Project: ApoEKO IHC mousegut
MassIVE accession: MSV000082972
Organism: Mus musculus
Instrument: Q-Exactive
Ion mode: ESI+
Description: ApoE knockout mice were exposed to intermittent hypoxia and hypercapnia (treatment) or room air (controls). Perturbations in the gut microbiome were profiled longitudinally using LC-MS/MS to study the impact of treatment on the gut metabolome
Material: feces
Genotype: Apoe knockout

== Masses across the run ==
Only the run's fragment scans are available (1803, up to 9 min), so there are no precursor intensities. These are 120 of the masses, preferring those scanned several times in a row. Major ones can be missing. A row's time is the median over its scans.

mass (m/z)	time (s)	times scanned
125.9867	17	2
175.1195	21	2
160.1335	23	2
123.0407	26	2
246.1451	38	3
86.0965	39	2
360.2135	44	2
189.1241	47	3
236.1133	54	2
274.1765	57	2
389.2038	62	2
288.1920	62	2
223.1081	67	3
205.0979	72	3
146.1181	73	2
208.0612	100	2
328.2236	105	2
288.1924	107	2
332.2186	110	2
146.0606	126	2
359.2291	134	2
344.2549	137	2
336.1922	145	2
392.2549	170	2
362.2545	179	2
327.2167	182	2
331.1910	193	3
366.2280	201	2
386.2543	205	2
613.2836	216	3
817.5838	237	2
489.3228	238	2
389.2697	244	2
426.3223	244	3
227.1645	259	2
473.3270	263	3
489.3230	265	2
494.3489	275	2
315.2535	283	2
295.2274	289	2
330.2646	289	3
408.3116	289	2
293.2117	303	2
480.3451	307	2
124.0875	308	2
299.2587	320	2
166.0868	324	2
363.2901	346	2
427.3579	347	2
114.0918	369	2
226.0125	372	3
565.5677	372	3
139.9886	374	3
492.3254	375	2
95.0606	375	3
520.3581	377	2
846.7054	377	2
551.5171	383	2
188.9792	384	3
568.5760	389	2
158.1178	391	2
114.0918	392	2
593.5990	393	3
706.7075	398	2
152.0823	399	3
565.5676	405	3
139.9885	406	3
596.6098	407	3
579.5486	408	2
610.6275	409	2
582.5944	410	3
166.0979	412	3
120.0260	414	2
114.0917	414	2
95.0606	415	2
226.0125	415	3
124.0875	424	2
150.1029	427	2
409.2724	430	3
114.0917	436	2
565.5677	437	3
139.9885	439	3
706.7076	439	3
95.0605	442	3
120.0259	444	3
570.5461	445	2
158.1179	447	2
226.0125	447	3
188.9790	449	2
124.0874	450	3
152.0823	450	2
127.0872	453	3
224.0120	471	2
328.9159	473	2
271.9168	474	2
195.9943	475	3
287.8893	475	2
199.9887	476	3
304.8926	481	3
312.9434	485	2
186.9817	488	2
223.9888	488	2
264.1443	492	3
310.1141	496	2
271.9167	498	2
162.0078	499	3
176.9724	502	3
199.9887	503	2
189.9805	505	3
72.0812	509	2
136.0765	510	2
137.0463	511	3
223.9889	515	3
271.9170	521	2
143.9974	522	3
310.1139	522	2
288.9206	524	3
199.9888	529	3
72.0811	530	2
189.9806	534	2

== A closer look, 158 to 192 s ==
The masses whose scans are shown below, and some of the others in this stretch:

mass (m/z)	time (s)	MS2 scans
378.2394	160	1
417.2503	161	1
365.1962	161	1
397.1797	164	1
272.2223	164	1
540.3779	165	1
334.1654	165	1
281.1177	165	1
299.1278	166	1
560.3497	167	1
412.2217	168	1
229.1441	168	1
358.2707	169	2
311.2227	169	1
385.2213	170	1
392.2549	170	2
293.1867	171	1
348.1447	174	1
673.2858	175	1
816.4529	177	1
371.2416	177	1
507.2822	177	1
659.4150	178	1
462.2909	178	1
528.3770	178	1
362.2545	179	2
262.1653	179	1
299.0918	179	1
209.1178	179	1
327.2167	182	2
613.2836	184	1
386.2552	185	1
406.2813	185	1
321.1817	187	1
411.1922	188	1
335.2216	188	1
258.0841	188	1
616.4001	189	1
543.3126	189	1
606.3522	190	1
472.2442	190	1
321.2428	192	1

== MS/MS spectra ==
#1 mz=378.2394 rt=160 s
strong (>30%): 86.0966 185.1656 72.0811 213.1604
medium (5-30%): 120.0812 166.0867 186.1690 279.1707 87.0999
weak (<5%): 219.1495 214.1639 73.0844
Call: Likely formula C20H31N3O4 ([M+H]+, ion C20H32N3O4+). Likely class: Polypeptides.
Peaks:
279.1707 C15H23N2O3+ (loss of C5H9NO)
219.1495 C13H19N2O+
213.1604 C11H21N2O2+
185.1656 C10H21N2O+
166.0867 C9H12NO2+
120.0812 C8H10N+
86.0966 C5H12N+
72.0811 C4H10N+
Possible structures for C20H31N3O4 [M+H]+ (probability):
Ile-Val-Phe, CCC(C)C(N)C(=O)NC(C(=O)NC(Cc1ccccc1)C(=O)O)C(C)C: 44%
Leu-Val-Phe, CC(C)CC(N)C(=O)NC(C(=O)NC(Cc1ccccc1)C(=O)O)C(C)C: 4%
Val-Ile-Phe, CCC(C)C(NC(=O)C(N)C(C)C)C(=O)NC(Cc1ccccc1)C(=O)O: 3%
other: 49%

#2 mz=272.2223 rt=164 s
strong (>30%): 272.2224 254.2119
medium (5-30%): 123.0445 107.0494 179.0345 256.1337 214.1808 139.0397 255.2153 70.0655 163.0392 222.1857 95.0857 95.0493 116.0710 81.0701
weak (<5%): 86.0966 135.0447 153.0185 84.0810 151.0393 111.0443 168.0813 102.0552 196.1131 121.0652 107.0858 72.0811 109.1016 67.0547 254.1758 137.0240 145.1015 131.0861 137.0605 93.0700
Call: Ion formula probably C15H30NO3+.
Peaks:
272.2224 precursor
254.2119 C15H28NO2+ (loss of H2O)
222.1857 C14H24NO+
214.1808 C12H24NO2+ (loss of C3H6O)
145.1015 C11H13+
137.0605 C8H9O2+
131.0861 C10H11+
123.0445 C7H7O2+
121.0652 C8H9O+
116.0710 C5H10NO2+
111.0443 C6H7O2+
109.1016 C8H13+
107.0858 C8H11+
107.0494 C7H7O+
102.0552 C4H8NO2+
95.0857 C7H11+
95.0493 C6H7O+
93.0700 C7H9+
86.0966 C5H12N+
84.0810 C5H10N+
81.0701 C6H9+
72.0811 C4H10N+
70.0655 C4H8N+
67.0547 C5H7+

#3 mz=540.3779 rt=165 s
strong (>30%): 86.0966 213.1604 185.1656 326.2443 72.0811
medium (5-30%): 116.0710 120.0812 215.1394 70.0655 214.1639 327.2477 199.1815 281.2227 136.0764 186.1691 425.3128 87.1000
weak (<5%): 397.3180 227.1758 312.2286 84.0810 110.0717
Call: Likely formula C27H49N5O6 ([M+H]+, ion C27H50N5O6+).
Peaks:
425.3128 C22H41N4O4+
397.3180 C21H41N4O3+
326.2443 C17H32N3O3+
312.2286 C16H30N3O3+
281.2227 C16H29N2O2+
227.1758 C12H23N2O2+
215.1394 C10H19N2O3+
213.1604 C11H21N2O2+
199.1815 C11H23N2O+
185.1656 C10H21N2O+
136.0764 C8H10NO+
120.0812 C8H10N+
116.0710 C5H10NO2+
86.0966 C5H12N+
72.0811 C4H10N+
70.0655 C4H8N+
Possible structures for C27H49N5O6 [M+H]+ (probability):
CCC(C)C(NC(=O)C(CC(C)C)NC(=O)C(N)C(C)C)C(=O)NC(C(=O)N1CCCC1C(=O)O)C(C)C: 9%
CCC(C)C(NC(=O)C(NC(=O)C(N)CC(C)C)C(C)C)C(=O)NC(C(=O)N1CCCC1C(=O)O)C(C)C (in silico): 3%
other: 88%

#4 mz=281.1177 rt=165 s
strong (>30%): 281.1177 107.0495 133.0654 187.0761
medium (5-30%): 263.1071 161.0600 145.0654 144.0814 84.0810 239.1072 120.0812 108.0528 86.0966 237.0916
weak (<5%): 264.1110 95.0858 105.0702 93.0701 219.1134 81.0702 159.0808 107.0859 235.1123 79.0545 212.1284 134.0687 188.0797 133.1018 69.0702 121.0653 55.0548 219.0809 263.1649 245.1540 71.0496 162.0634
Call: Level 4: C18H17O3+.
Peaks:
281.1177 precursor
263.1071 C18H15O2+ (loss of H2O)
239.1072 C16H15O2+ (loss of C2H2O)
237.0916 C16H13O2+ (loss of C2H4O)
235.1123 C17H15O+ (loss of CH2O2)
187.0761 C12H11O2+ (loss of C6H6O)
161.0600 C10H9O2+
159.0808 C11H11O+
145.0654 C10H9O+
133.0654 C9H9O+
107.0859 C8H11+
107.0495 C7H7O+
105.0702 C8H9+
95.0858 C7H11+
93.0701 C7H9+
81.0702 C6H9+
79.0545 C6H7+

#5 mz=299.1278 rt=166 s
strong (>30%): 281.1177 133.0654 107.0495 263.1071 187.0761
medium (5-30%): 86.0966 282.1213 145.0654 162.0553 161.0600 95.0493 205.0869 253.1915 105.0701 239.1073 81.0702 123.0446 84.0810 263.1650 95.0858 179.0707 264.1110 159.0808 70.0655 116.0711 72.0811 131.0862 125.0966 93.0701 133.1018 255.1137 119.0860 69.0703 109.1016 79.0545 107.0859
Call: Precursor loses H2O to 281.1177, 2 H2O to 263.1071, C2H4O2 to 239.1073. Fragments with one fitting formula: 133.1018 C10H13+, 131.0862 C10H11+, 125.0966 C8H13O+, 123.0446 C7H7O2+, 119.0860 C9H11+, 116.0711 C5H10NO2+, 109.1016 C8H13+, 107.0859 C8H11+, 107.0495 C7H7O+, 105.0701 C8H9+, 95.0858 C7H11+, 95.0493 C6H7O+, 93.0701 C7H9+, 86.0966 C5H12N+, 84.0810 C5H10N+, 81.0702 C6H9+, 79.0545 C6H7+, 72.0811 C4H10N+, 70.0655 C4H8N+, 69.0703 C5H9+. No formula scored well. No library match.

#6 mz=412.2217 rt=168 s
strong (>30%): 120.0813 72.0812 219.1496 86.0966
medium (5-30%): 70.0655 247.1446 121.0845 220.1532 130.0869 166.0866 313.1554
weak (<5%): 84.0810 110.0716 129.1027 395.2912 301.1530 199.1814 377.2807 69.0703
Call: Likely formula C23H29N3O4 ([M+H]+, ion C23H30N3O4+).
Peaks:
313.1554 C18H21N2O3+ (loss of C5H9NO)
247.1446 C14H19N2O2+
219.1496 C13H19N2O+
166.0866 C9H12NO2+
130.0869 C6H12NO2+
129.1027 C6H13N2O+
120.0813 C8H10N+
110.0716 C5H8N3+
86.0966 C5H12N+
84.0810 C5H10N+
72.0812 C4H10N+
70.0655 C4H8N+
Possible structures for C23H29N3O4 [M+H]+ (probability):
Val-Phe-Phe, CC(C)C(N)C(=O)NC(Cc1ccccc1)C(=O)NC(Cc1ccccc1)C(=O)O: 8%
Phe-Val-Phe, CC(C)C(NC(=O)C(N)Cc1ccccc1)C(=O)NC(Cc1ccccc1)C(=O)O: 4%
other: 88%

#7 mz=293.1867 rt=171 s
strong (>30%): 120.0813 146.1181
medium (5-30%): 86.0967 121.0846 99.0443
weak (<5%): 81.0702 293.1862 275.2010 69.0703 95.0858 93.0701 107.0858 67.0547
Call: Likely formula C16H24N2O3 ([M+H]+, ion C16H25N2O3+). Likely class: Carboxylic acids and derivatives.
Peaks:
293.1862 precursor
146.1181 C7H16NO2+
120.0813 C8H10N+
99.0443 C5H7O2+
86.0967 C5H12N+
81.0702 C6H9+
69.0703 C5H9+
Possible structures for C16H24N2O3 [M+H]+ (probability):
COC(=O)C(CC(C)C)NC(=O)C(N)Cc1ccccc1: 20%
other: 80%

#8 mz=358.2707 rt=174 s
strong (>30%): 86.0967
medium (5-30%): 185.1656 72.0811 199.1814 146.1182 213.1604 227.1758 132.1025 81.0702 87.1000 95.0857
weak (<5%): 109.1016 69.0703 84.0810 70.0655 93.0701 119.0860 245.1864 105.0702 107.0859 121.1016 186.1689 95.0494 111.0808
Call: Likely formula C18H35N3O4 ([M+H]+, ion C18H36N3O4+). Likely class: Polypeptides.
Peaks:
227.1758 C12H23N2O2+
213.1604 C11H21N2O2+
199.1814 C11H23N2O+
185.1656 C10H21N2O+
146.1182 C7H16NO2+
132.1025 C6H14NO2+
109.1016 C8H13+
95.0857 C7H11+
86.0967 C5H12N+
84.0810 C5H10N+
81.0702 C6H9+
72.0811 C4H10N+
69.0703 C5H9+

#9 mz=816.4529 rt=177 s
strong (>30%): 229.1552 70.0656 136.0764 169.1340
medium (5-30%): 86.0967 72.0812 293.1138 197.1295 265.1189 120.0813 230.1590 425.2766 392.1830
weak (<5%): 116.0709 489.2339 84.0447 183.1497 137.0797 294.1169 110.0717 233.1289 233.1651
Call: Likely formula C40H61N7O11 ([M+H]+, ion C40H62N7O11+). Likely class: Carboxylic acids and derivatives.
Peaks:
293.1138 C14H17N2O5+
265.1189 C13H17N2O4+
229.1552 C11H21N2O3+
197.1295 C10H17N2O2+
169.1340 C9H17N2O+
136.0764 C8H10NO+
120.0813 C8H10N+
116.0709 C5H10NO2+
86.0967 C5H12N+
72.0812 C4H10N+
70.0656 C4H8N+

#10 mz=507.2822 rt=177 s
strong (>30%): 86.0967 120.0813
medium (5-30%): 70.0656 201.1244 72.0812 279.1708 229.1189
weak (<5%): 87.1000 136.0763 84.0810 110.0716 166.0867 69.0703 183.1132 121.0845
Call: Likely formula C25H38N4O7 ([M+H]+, ion C25H39N4O7+).
Peaks:
279.1708 C15H23N2O3+
229.1189 C10H17N2O4+
201.1244 C9H17N2O3+
120.0813 C8H10N+
86.0967 C5H12N+
72.0812 C4H10N+
70.0656 C4H8N+

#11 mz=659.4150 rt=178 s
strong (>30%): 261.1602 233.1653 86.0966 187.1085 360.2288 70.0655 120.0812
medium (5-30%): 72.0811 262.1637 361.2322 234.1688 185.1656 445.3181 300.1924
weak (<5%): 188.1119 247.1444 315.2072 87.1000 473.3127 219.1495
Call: Likely formula C34H54N6O7 ([M+H]+, ion C34H55N6O7+). Likely class: Polypeptides.
Peaks:
360.2288 C20H30N3O3+
315.2072 C19H27N2O2+
300.1924 C14H26N3O4+
261.1602 C15H21N2O2+
247.1444 C14H19N2O2+
233.1653 C14H21N2O+
187.1085 C8H15N2O3+
185.1656 C10H21N2O+
120.0812 C8H10N+
86.0966 C5H12N+
72.0811 C4H10N+
70.0655 C4H8N+

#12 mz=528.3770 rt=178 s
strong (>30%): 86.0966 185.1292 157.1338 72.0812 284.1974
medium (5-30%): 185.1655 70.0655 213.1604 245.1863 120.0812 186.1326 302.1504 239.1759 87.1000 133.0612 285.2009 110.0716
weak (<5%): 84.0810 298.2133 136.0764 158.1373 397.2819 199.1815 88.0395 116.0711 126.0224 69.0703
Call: Likely formula C26H49N5O6 ([M+H]+, ion C26H50N5O6+).
Peaks:
397.2819 C20H37N4O4+
298.2133 C15H28N3O3+
284.1974 C14H26N3O3+
245.1863 C12H25N2O3+
239.1759 C13H23N2O2+
213.1604 C11H21N2O2+
199.1815 C11H23N2O+
185.1655 C10H21N2O+
185.1292 C9H17N2O2+
157.1338 C8H17N2O+
136.0764 C8H10NO+
133.0612 C4H9N2O3+
120.0812 C8H10N+
110.0716 C5H8N3+
86.0966 C5H12N+
84.0810 C5H10N+
72.0812 C4H10N+
70.0655 C4H8N+

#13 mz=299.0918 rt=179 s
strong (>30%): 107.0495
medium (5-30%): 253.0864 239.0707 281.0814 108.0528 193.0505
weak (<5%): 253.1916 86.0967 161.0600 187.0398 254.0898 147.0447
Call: Ion formula C17H15O5+; adduct and structure open.
Peaks:
281.0814 C17H13O4+ (loss of H2O)
253.0864 C16H13O3+ (loss of CH2O2)
239.0707 C15H11O3+ (loss of C2H4O2)
193.0505 C10H9O4+
187.0398 C11H7O3+
161.0600 C10H9O2+
107.0495 C7H7O+

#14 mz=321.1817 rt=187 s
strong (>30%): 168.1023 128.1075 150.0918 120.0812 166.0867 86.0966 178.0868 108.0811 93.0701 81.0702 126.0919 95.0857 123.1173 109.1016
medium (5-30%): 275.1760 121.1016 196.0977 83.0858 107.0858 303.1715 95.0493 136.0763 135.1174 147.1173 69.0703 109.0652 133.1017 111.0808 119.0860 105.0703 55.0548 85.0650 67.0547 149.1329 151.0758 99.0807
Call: Likely formula C17H24N2O4 ([M+H]+, ion C17H25N2O4+). A better scan would help confirm this.
Peaks:
303.1715 C17H23N2O3+ (loss of H2O)
275.1760 C16H23N2O2+ (loss of CH2O2)
196.0977 C10H14NO3+
178.0868 C10H12NO2+
168.1023 C9H14NO2+
166.0867 C9H12NO2+
151.0758 C9H11O2+
150.0918 C9H12NO+
149.1329 C11H17+
147.1173 C11H15+
136.0763 C8H10NO+
135.1174 C10H15+
133.1017 C10H13+
128.1075 C7H14NO+
126.0919 C7H12NO+
123.1173 C9H15+
121.1016 C9H13+
120.0812 C8H10N+
119.0860 C9H11+
111.0808 C7H11O+
109.1016 C8H13+
109.0652 C7H9O+
108.0811 C7H10N+
107.0858 C8H11+
105.0703 C8H9+
99.0807 C6H11O+
95.0857 C7H11+
95.0493 C6H7O+
93.0701 C7H9+
86.0966 C5H12N+
85.0650 C5H9O+
83.0858 C6H11+
81.0702 C6H9+
69.0703 C5H9+
67.0547 C5H7+
55.0548 C4H7+

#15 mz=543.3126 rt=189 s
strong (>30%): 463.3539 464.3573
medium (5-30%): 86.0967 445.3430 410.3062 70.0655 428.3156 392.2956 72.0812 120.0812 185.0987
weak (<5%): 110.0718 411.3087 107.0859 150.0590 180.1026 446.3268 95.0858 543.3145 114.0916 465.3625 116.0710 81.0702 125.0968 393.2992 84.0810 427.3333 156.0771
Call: Fragments with one fitting formula: 120.0812 C8H10N+, 86.0967 C5H12N+, 72.0812 C4H10N+, 70.0655 C4H8N+. No formula scored well. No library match.

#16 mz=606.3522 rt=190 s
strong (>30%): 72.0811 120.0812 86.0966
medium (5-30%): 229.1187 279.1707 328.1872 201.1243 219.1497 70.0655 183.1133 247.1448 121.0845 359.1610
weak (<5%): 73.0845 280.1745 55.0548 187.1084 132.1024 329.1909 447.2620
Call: Likely formula C30H47N5O8 ([M+H]+, ion C30H48N5O8+). Likely class: Polypeptides.
Peaks:
359.1610 C19H23N2O5+
328.1872 C15H26N3O5+
279.1707 C15H23N2O3+
247.1448 C14H19N2O2+
229.1187 C10H17N2O4+
219.1497 C13H19N2O+
201.1243 C9H17N2O3+
183.1133 C9H15N2O2+
120.0812 C8H10N+
86.0966 C5H12N+
72.0811 C4H10N+
70.0655 C4H8N+

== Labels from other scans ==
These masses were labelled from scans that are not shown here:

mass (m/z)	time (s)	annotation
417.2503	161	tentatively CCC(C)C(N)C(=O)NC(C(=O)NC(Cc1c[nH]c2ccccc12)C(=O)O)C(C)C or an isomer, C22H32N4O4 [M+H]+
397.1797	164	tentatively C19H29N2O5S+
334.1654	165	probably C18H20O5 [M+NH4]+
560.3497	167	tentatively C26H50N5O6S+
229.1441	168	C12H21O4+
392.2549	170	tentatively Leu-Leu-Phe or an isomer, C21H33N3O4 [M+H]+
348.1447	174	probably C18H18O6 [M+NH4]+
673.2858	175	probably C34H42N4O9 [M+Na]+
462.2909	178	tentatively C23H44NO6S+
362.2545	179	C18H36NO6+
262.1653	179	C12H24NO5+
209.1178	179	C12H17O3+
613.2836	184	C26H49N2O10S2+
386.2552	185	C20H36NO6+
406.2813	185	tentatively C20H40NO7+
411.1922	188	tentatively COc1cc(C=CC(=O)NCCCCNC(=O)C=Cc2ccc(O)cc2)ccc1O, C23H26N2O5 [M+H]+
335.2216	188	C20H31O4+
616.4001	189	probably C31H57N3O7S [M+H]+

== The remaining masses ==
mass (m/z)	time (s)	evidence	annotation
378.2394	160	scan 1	probably C20H31N3O4 [M+H]+
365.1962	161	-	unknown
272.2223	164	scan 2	tentatively C15H30NO3+
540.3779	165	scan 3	probably C27H49N5O6 [M+H]+
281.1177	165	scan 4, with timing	probably [M+H-2H2O]+ of the molecule that gives 334.1654 (C18H20O5)
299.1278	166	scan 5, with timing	probably [M+H-H2O]+ of the molecule that gives 334.1654 (C18H20O5)
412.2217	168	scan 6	probably C23H29N3O4 [M+H]+
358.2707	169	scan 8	probably C18H35N3O4 [M+H]+
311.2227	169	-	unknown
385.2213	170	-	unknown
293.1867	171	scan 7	probably C16H24N2O3 [M+H]+
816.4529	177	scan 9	probably C40H61N7O11 [M+H]+
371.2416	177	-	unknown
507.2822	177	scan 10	probably C25H38N4O7 [M+H]+
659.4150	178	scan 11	probably C34H54N6O7 [M+H]+
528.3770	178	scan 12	probably C26H49N5O6 [M+H]+
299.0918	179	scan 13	C17H15O5+
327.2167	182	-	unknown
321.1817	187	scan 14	probably C17H24N2O4 [M+H]+
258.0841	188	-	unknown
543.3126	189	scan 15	unknown
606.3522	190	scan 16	probably C30H47N5O8 [M+H]+
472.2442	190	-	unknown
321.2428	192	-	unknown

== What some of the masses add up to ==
- At 165 s, 3 masses probably come from one molecule, C18H20O5: 334.1654 [M+NH4]+, 299.1278 [M+H-H2O]+ and 281.1177 [M+H-2H2O]+.